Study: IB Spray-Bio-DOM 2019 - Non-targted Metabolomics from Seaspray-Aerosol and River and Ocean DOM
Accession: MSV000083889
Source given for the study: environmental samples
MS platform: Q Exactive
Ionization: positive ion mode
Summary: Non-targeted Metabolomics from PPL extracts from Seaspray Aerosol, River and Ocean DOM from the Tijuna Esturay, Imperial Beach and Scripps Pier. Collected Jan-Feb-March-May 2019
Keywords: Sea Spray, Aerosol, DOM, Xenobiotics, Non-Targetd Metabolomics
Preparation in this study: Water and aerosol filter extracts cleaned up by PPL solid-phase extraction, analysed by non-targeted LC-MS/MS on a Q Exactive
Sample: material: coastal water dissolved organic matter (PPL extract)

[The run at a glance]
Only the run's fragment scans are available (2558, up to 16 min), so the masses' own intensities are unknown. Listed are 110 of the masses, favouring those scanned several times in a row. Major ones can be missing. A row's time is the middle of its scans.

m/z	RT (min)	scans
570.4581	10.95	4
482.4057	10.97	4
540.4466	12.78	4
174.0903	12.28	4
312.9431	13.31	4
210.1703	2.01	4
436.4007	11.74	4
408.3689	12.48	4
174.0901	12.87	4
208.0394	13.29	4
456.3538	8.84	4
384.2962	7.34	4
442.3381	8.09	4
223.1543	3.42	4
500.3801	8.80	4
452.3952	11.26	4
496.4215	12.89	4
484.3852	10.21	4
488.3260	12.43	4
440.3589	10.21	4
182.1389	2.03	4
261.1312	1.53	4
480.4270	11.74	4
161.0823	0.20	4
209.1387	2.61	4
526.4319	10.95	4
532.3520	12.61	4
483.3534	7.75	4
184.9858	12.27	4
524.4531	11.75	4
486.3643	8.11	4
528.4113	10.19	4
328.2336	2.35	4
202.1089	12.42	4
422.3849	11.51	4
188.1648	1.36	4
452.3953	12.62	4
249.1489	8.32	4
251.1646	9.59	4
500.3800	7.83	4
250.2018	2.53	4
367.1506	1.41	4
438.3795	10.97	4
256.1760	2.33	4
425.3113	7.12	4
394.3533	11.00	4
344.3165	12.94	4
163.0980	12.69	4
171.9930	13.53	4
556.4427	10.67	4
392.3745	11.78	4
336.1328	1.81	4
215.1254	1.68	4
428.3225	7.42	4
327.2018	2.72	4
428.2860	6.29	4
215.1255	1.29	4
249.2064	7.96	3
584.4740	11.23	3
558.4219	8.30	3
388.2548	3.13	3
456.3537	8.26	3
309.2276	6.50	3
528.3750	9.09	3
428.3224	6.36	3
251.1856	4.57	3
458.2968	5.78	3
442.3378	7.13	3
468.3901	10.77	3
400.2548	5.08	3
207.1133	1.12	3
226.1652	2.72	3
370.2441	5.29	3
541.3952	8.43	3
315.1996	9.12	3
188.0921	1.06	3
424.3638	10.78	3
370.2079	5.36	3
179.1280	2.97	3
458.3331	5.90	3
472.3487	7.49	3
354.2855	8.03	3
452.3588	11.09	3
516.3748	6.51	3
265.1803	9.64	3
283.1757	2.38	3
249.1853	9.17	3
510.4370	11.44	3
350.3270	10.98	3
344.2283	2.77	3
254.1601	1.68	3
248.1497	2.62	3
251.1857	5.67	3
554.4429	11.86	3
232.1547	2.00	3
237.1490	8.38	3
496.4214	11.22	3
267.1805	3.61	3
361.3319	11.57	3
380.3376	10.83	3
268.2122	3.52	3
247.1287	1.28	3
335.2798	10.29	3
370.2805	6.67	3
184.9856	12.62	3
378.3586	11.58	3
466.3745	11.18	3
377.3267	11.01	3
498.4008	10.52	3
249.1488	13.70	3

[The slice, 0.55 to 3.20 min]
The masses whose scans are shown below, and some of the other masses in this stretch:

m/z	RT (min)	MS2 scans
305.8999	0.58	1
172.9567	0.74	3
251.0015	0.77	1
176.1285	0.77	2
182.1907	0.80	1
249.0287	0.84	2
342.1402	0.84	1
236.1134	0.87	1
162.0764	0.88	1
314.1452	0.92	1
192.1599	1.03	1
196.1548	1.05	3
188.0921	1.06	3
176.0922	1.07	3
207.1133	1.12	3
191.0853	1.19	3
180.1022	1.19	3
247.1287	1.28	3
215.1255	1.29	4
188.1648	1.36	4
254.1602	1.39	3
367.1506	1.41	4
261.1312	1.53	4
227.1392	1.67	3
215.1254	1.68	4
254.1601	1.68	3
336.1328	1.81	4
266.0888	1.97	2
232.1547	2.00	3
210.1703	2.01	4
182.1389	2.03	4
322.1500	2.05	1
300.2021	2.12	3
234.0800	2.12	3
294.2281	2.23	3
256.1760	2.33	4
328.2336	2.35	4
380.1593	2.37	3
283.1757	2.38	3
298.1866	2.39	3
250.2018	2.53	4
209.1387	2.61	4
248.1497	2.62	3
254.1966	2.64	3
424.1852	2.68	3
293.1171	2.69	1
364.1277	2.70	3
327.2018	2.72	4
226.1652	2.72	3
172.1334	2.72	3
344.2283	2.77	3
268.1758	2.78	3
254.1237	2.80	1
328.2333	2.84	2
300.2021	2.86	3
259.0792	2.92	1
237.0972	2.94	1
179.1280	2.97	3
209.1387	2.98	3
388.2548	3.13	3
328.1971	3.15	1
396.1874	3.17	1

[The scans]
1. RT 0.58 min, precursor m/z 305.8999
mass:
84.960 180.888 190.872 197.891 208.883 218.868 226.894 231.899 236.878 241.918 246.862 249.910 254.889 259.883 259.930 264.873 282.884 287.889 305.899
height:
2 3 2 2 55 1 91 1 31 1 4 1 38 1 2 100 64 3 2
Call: Likely inorganic or metal-containing ion.

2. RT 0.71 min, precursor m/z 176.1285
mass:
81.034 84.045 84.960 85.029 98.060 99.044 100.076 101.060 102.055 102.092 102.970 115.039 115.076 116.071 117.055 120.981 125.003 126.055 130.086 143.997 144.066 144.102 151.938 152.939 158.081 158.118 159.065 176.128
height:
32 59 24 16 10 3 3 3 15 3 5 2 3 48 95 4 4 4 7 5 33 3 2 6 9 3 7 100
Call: Composition C8H18NO3+; not identified further.
Fragment ions: 176.128 precursor; 130.086 C6H12NO2+ loss of C2H6O; 117.055 C5H9O3+ loss of C3H9N; 116.071 C5H10NO2+ loss of C3H8O; 102.055 C4H8NO2+ loss of C4H10O; 98.060 C5H8NO+; 85.029 C4H5O2+; 84.045 C4H6NO+; 81.034 C5H5O+
Chance of each structure for C8H18NO3 [M]+: [(2R)-2-hydroxy-4-methoxy-4-oxobutyl]-trimethylazanium, COC(=O)CC(O)C[N+](C)(C)C 47%; none of these 53%

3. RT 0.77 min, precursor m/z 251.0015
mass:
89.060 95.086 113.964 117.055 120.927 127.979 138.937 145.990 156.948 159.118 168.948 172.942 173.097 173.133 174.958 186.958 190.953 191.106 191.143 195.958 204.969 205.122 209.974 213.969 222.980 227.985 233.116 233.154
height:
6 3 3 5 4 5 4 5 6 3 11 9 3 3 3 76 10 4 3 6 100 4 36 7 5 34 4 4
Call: Likely inorganic or metal-containing ion.

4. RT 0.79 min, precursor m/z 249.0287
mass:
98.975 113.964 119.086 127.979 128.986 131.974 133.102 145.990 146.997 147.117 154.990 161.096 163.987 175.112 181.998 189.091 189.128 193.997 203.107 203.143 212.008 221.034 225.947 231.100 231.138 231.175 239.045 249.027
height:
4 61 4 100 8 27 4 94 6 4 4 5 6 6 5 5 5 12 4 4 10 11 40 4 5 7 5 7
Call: Likely iron adduct ion: FeC5H13N4O4+.

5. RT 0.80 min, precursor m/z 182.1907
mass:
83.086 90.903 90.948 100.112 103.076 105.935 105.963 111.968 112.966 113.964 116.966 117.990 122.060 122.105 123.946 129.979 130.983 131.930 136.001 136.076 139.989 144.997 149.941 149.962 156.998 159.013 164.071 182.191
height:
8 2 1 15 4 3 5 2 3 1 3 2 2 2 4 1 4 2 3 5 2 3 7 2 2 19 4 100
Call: Ion formula probably C12H24N+.

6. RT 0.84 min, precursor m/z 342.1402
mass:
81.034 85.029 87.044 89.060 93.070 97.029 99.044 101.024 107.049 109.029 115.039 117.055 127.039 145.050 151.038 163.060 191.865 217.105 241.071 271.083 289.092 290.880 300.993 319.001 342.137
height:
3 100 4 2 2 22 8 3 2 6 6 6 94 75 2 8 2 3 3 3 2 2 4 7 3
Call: C12H24NO10+; most likely C12H20O10 as [M+NH4]+. No structure assigned.
Fragment ions: 342.137 precursor; 163.060 C6H11O5+; 145.050 C6H9O4+; 127.039 C6H7O3+; 117.055 C5H9O3+; 115.039 C5H7O3+; 109.029 C6H5O2+; 99.044 C5H7O2+; 97.029 C5H5O2+; 87.044 C4H7O2+; 85.029 C4H5O2+
Chance of each structure for C12H20O10 [M+NH4]+: bis-fructose 2',1:2,1'-dianhydride, OCC1OC2(COC3(CO2)OC(CO)C(O)C3O)C(O)C1O 11%; OCC1OC(O)C(O)C(O)C1OC1OC2COC(C2O)C1O 10%; OCC1OC2OCC3(OCC(O)C(O)C3O)OC2C(O)C1O 10%; OCC1OC2OC3C(OC(CO)C(O)C3O)OC2C(O)C1O 10%; OCC1OC2OCC3(OC(CO)C(O)C3O)OC2C(O)C1O 9%; none of these 50%

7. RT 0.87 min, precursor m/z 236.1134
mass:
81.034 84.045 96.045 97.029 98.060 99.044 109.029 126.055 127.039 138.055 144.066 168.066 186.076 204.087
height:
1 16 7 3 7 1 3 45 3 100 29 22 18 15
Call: Level 2: Methyl 2-acetamido-2-deoxy-beta-D-glucopyranoside | C9H17NO6 | [M+H]+ | COC1OC(CO)C(O)C(O)C1NC(C)=O.
Fragment ions: 204.087 C8H14NO5+ HexNAc oxonium; 186.076 C8H12NO4+; 168.066 C8H10NO3+; 144.066 C6H10NO3+ loss of C3H8O3; 138.055 C7H8NO2+; 126.055 C6H8NO2+; 96.045 C5H6NO+; 84.045 C4H6NO+

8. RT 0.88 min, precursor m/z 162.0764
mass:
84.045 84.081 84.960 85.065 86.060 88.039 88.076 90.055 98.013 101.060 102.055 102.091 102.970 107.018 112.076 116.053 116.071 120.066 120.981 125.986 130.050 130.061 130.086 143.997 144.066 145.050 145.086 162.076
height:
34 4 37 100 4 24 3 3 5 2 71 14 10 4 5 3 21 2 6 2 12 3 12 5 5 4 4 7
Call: C6H12NO4+; most likely C6H11NO4 as [M+H]+. No structure assigned.
Fragment ions: 162.076 precursor; 145.050 C6H9O4+ loss of NH3; 144.066 C6H10NO3+ loss of H2O; 130.050 C5H8NO3+ loss of CH4O; 116.071 C5H10NO2+ loss of CH2O2; 102.055 C4H8NO2+ loss of C2H4O2; 88.039 C3H6NO2+ loss of C3H6O2; 85.065 C5H9O+ loss of CH3NO3; 84.045 C4H6NO+ loss of C2H6O3

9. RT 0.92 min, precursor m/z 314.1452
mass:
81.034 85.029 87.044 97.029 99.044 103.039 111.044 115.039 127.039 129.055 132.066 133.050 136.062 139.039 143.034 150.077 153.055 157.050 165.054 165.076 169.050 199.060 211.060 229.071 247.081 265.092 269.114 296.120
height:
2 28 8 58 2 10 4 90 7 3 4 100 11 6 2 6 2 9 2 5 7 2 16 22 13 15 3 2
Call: C11H24NO9+; most likely C11H20O9 as [M+NH4]+. No structure assigned.
Fragment ions: 265.092 C10H17O8+; 247.081 C10H15O7+; 229.071 C10H13O6+; 211.060 C10H11O5+; 169.050 C8H9O4+; 165.076 C6H13O5+; 157.050 C7H9O4+; 150.077 C5H12NO4+; 139.039 C7H7O3+; 133.050 C5H9O4+; 127.039 C6H7O3+; 115.039 C5H7O3+; 103.039 C4H7O3+; 97.029 C5H5O2+; 87.044 C4H7O2+; 85.029 C4H5O2+

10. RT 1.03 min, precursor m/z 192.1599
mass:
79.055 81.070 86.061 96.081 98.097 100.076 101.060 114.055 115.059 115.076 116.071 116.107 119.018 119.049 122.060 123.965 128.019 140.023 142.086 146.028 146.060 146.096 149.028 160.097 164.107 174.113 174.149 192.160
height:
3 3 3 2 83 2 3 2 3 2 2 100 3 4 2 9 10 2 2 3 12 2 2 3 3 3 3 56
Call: C9H22NO3+; most likely C9H21NO3 as [M+H]+. No structure assigned.
Fragment ions: 192.160 precursor; 116.107 C6H14NO+ loss of C3H8O2; 98.097 C6H12N+

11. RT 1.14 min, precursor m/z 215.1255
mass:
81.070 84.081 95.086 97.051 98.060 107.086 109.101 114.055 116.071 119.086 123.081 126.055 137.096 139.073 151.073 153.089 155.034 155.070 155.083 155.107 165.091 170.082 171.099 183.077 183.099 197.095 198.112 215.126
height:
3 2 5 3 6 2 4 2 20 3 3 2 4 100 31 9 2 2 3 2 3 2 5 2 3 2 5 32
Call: C7H15N6O2+; most likely C7H14N6O2 as [M+H]+. No structure assigned.

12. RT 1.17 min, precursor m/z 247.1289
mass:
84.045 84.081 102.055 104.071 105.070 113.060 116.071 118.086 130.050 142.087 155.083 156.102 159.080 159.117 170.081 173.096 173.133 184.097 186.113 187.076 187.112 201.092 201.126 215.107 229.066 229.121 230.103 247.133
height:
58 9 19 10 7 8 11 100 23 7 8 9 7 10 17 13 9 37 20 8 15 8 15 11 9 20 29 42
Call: C10H19N2O5+; most likely C10H18N2O5 as [M+H]+. No structure assigned. Likely class: Carboxylic acids and derivatives.
Fragment ions: 230.103 C10H16NO5+ loss of NH3; 186.113 C9H16NO3+ loss of CH3NO2; 184.097 C9H14NO3+ loss of CH5NO2; 170.081 C8H12NO3+ loss of C2H7NO2; 156.102 C8H14NO2+ loss of C2H5NO3; 142.087 C7H12NO2+; 130.050 C5H8NO3+; 118.086 C5H12NO2+; 116.071 C5H10NO2+; 113.060 C6H9O2+; 105.070 C8H9+; 104.071 C4H10NO2+; 102.055 C4H8NO2+; 84.081 C5H10N+; 84.045 C4H6NO+
Chance of each structure for C10H18N2O5 [M+H]+: gamma-glutamylvaline, CC(C)C(NC(=O)CCC(N)C(=O)O)C(=O)O 38%; 2-amino-5-[[(1S)-1-carboxybutyl]amino]-5-oxopentanoic acid, CCCC(NC(=O)CCC(N)C(=O)O)C(=O)O 13%; none of these 49%

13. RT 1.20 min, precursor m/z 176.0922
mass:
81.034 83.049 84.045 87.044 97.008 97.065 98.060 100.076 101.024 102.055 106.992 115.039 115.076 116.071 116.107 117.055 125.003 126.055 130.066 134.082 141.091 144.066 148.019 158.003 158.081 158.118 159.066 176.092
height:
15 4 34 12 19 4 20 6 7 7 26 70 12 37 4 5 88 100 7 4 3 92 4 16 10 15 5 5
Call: C7H14NO4+; most likely C7H13NO4 as [M+H]+. No structure assigned.
Fragment ions: 176.092 precursor; 159.066 C7H11O4+ loss of NH3; 158.081 C7H12NO3+ loss of H2O; 144.066 C6H10NO3+ loss of CH4O; 134.082 C5H12NO3+ loss of C2H2O; 126.055 C6H8NO2+; 117.055 C5H9O3+ loss of C2H5NO; 116.071 C5H10NO2+ loss of C2H4O2; 115.076 C6H11O2+ loss of CH3NO2; 115.039 C5H7O3+ loss of C2H7NO; 102.055 C4H8NO2+ loss of C3H6O2; 101.024 C4H5O3+ loss of C3H9NO; 100.076 C5H10NO+ loss of C2H4O3; 98.060 C5H8NO+ loss of C2H6O3; 97.065 C6H9O+ loss of CH5NO3; 87.044 C4H7O2+ loss of C3H7NO2; 84.045 C4H6NO+ loss of C3H8O3; 81.034 C5H5O+

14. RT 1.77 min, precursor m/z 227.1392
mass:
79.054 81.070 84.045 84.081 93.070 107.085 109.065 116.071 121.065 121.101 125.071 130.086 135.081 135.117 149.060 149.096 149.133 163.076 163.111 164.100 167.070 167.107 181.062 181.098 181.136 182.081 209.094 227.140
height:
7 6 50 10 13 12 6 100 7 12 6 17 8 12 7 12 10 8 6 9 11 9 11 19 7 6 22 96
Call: C11H19N2O3+; most likely C11H18N2O3 as [M+H]+. No structure assigned.
Fragment ions: 227.140 precursor; 182.081 C9H12NO3+ loss of C2H7N; 181.098 C9H13N2O2+ loss of C2H6O; 167.107 C10H15O2+ loss of CH4N2O; 167.070 C9H11O3+ loss of C2H8N2; 163.076 C10H11O2+; 149.096 C10H13O+ loss of CH6N2O2; 149.060 C9H9O2+; 135.117 C10H15+ loss of CH4N2O3; 135.081 C9H11O+ loss of C2H8N2O2; 130.086 C6H12NO2+ loss of C5H7NO; 125.071 C6H9N2O+; 121.101 C9H13+; 121.065 C8H9O+; 116.071 C5H10NO2+; 109.065 C7H9O+; 107.085 C8H11+; 93.070 C7H9+; 84.081 C5H10N+; 84.045 C4H6NO+; 81.070 C6H9+; 79.054 C6H7+

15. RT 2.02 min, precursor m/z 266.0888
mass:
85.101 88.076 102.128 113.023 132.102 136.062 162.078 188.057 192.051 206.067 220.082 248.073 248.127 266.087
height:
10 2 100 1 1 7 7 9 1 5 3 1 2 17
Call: Composition C10H12N5O4+; not identified further. A better scan would help confirm this. Some main peaks are unassigned, so the spectrum may be mixed.

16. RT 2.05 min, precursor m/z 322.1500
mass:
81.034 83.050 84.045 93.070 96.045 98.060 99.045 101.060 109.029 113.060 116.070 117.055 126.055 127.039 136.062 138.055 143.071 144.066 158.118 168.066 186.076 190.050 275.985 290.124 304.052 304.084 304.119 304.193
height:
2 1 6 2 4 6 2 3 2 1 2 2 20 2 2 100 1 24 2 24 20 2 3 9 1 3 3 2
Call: C13H24NO8+; most likely C13H23NO8 as [M+H]+. No structure assigned. Likely class: Organooxygen compounds.
Fragment ions: 290.124 C12H20NO7+ loss of CH4O; 186.076 C8H12NO4+; 168.066 C8H10NO3+; 144.066 C6H10NO3+; 138.055 C7H8NO2+; 126.055 C6H8NO2+; 98.060 C5H8NO+; 96.045 C5H6NO+; 84.045 C4H6NO+

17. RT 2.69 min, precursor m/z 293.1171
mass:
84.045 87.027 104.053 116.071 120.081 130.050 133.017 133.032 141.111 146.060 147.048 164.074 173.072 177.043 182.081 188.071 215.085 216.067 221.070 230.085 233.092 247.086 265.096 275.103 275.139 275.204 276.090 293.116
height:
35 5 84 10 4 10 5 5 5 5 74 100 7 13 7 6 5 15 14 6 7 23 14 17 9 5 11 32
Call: Level 3: related to the [M+H]+ ion of gamma-Glutamylmethionine, CSCCC(NC(=O)CCC(N)C(=O)O)C(=O)O, with +CH2 (+14.0157 Da). (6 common, 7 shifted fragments) Likely C11H20N2O5S, observed as [M+H]+. The scaffold is a hypothesis.
Fragment ions: 293.116 precursor; 276.090 C11H18NO5S+ loss of NH3; 230.085 C10H16NO3S+ loss of CH5NO2; 182.081 C9H12NO3+; 164.074 C6H14NO2S+; 147.048 C6H11O2S+; 133.032 C5H9O2S+; 130.050 C5H8NO3+; 116.071 C5H10NO2+; 104.053 C4H10NS+; 87.027 C4H7S+; 84.045 C4H6NO+

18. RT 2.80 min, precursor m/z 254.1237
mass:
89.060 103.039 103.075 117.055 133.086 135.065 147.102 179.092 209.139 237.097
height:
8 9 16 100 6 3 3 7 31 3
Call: C9H20NO7+; most likely C9H16O7 as [M+NH4]+. No structure assigned.
Fragment ions: 179.092 C7H15O5+ loss of C2H5NO2; 117.055 C5H9O3+; 103.075 C5H11O2+; 103.039 C4H7O3+; 89.060 C4H9O2+

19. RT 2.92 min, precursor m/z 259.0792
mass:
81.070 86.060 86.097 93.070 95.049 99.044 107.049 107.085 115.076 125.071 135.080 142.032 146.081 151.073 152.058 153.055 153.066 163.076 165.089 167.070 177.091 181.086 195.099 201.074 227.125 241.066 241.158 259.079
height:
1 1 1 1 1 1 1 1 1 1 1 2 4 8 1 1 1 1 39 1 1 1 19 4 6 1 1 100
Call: C9H16NaO7+; most likely C9H16O7 as [M+Na]+. No structure assigned. Likely class: Carboxylic acids and derivatives. Another ion of the same compound would help confirm this.
Fragment ions: 259.079 precursor; 201.074 C7H14NaO5+ loss of C2H2O2; 151.073 C7H12NaO2+

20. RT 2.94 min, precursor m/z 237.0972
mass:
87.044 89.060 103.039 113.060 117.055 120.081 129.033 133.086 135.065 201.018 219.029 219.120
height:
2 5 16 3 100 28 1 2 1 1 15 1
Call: Appears at about the same time as scan 19, and together they fit one molecule, C9H16O7, as [M+Na]+ there and [M+H]+ here. Without that clue: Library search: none. Tentative formulas, best first: C9H17O7+, score 0.60. If right, neutral C9H16O7, [M+H]+. If C9H17O7+: assigned ions: 117.055 C5H9O3+, 103.039 C4H7O3+, 89.060 C4H9O2+.

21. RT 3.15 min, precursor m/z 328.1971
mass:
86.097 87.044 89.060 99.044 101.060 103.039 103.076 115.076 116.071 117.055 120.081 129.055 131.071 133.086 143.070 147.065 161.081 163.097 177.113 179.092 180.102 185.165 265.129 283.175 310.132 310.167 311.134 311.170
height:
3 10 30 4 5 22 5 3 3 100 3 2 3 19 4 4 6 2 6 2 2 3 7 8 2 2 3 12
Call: C13H30NO8+; most likely C13H26O8 as [M+NH4]+. No structure assigned.
Fragment ions: 311.170 C13H27O8+ loss of NH3; 283.175 C12H27O7+ loss of CH3NO; 265.129 C11H21O7+; 177.113 C8H17O4+; 161.081 C7H13O4+; 147.065 C6H11O4+; 117.055 C5H9O3+; 103.076 C5H11O2+; 103.039 C4H7O3+; 101.060 C5H9O2+; 89.060 C4H9O2+; 87.044 C4H7O2+
Chance of each structure for C13H26O8 [M+NH4]+: COC(=O)COCCOCCOCCOCCOCCO 7%; O=COCCOCCOCCOCCOCCOCCO 5%; none of these 88%

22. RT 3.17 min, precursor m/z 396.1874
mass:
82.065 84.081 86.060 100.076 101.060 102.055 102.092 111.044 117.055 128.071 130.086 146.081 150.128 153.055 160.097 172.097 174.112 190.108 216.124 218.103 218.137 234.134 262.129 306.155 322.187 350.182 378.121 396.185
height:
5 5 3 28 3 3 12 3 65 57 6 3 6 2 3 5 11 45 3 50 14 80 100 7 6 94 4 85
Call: C16H30NO10+; most likely C16H29NO10 as [M+H]+. No structure assigned.
Fragment ions: 396.185 precursor; 350.182 C15H28NO8+ loss of CH2O2; 322.187 C14H28NO7+ loss of C2H2O3; 306.155 C13H24NO7+ loss of C3H6O3; 262.129 C11H20NO6+; 234.134 C10H20NO5+; 218.103 C9H16NO5+; 190.108 C8H16NO4+; 174.112 C8H16NO3+; 172.097 C8H14NO3+; 150.128 C10H16N+; 130.086 C6H12NO2+; 128.071 C6H10NO2+; 117.055 C5H9O3+; 102.092 C5H12NO+; 100.076 C5H10NO+; 84.081 C5H10N+; 82.065 C5H8N+

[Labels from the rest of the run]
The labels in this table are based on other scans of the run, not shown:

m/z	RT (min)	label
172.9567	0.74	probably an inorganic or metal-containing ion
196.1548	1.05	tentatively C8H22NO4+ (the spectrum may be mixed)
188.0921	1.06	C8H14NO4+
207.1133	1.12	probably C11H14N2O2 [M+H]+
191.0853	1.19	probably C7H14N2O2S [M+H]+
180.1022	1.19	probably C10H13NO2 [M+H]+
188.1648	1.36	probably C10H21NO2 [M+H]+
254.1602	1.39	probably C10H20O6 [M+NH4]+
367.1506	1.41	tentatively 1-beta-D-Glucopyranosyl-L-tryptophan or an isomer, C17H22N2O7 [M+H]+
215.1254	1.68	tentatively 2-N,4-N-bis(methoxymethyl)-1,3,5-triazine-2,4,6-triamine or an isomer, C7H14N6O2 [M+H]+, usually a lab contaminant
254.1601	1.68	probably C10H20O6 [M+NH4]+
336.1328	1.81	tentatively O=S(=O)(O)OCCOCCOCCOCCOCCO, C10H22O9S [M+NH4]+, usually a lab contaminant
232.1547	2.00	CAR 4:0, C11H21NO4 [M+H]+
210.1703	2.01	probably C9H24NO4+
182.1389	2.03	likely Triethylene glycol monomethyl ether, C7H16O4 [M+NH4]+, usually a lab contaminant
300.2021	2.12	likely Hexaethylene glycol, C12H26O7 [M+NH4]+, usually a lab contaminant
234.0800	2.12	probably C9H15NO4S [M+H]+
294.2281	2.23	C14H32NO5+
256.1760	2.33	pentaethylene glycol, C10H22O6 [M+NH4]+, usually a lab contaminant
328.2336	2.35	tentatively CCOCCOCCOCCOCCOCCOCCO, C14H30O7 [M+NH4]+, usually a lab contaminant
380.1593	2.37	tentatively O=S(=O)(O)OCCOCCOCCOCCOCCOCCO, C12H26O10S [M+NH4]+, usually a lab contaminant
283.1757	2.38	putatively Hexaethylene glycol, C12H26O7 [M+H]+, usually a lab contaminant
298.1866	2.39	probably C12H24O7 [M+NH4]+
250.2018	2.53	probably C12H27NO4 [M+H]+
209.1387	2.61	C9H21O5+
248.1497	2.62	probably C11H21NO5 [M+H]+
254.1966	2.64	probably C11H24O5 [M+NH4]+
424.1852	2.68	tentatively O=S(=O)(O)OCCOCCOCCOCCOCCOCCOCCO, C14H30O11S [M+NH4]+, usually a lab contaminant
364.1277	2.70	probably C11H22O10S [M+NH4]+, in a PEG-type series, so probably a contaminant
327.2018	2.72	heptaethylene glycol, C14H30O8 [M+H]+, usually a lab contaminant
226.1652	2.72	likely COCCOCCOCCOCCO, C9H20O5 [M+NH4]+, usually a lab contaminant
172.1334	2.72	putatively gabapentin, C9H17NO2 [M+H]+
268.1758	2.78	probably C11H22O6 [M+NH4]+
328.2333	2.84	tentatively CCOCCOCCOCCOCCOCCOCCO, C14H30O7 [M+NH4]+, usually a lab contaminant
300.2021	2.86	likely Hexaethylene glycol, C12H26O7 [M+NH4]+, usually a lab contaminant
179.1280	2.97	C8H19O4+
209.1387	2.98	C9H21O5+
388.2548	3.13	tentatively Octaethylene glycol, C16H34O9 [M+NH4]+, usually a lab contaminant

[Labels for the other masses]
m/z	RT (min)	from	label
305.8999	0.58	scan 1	probably an inorganic or metal-containing ion
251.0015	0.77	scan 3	probably an inorganic or metal-containing ion
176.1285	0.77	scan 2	C8H18NO3+
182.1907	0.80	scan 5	tentatively C12H24N+
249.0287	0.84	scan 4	probably an iron adduct ion
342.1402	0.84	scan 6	probably C12H20O10 [M+NH4]+
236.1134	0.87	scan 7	putatively Methyl 2-acetamido-2-deoxy-beta-D-glucopyranoside, C9H17NO6 [M+H]+
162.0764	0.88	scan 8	probably C6H11NO4 [M+H]+
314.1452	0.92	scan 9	probably C11H20O9 [M+NH4]+
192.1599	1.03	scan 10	probably C9H21NO3 [M+H]+
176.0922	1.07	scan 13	probably C7H13NO4 [M+H]+
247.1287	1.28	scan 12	probably C10H18N2O5 [M+H]+
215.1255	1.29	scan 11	probably C7H14N6O2 [M+H]+
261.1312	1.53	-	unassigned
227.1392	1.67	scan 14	probably C11H18N2O3 [M+H]+
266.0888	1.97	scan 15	probably C10H12N5O4+ (the spectrum may be mixed)
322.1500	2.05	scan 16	probably C13H23NO8 [M+H]+
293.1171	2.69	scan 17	probably C11H20N2O5S [M+H]+
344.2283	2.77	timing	probably [M+NH4]+ of the molecule that gives 327.2018 (heptaethylene glycol), usually a lab contaminant
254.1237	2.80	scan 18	probably C9H16O7 [M+NH4]+
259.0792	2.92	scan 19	probably C9H16O7 [M+Na]+
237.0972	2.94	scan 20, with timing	probably [M+H]+ of the molecule that gives 259.0792 (C9H16O7)
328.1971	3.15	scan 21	probably C13H26O8 [M+NH4]+, in a PEG-type series, so probably a contaminant
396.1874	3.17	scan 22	probably C16H29NO10 [M+H]+

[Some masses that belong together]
- At 2.72 min, 2 masses probably come from one molecule, heptaethylene glycol (C14H30O8), usually a lab contaminant: 327.2018 [M+H]+ and 344.2283 [M+NH4]+.
- At 2.92 min, 2 masses probably come from one molecule, C9H16O7: 259.0792 [M+Na]+ and 237.0972 [M+H]+.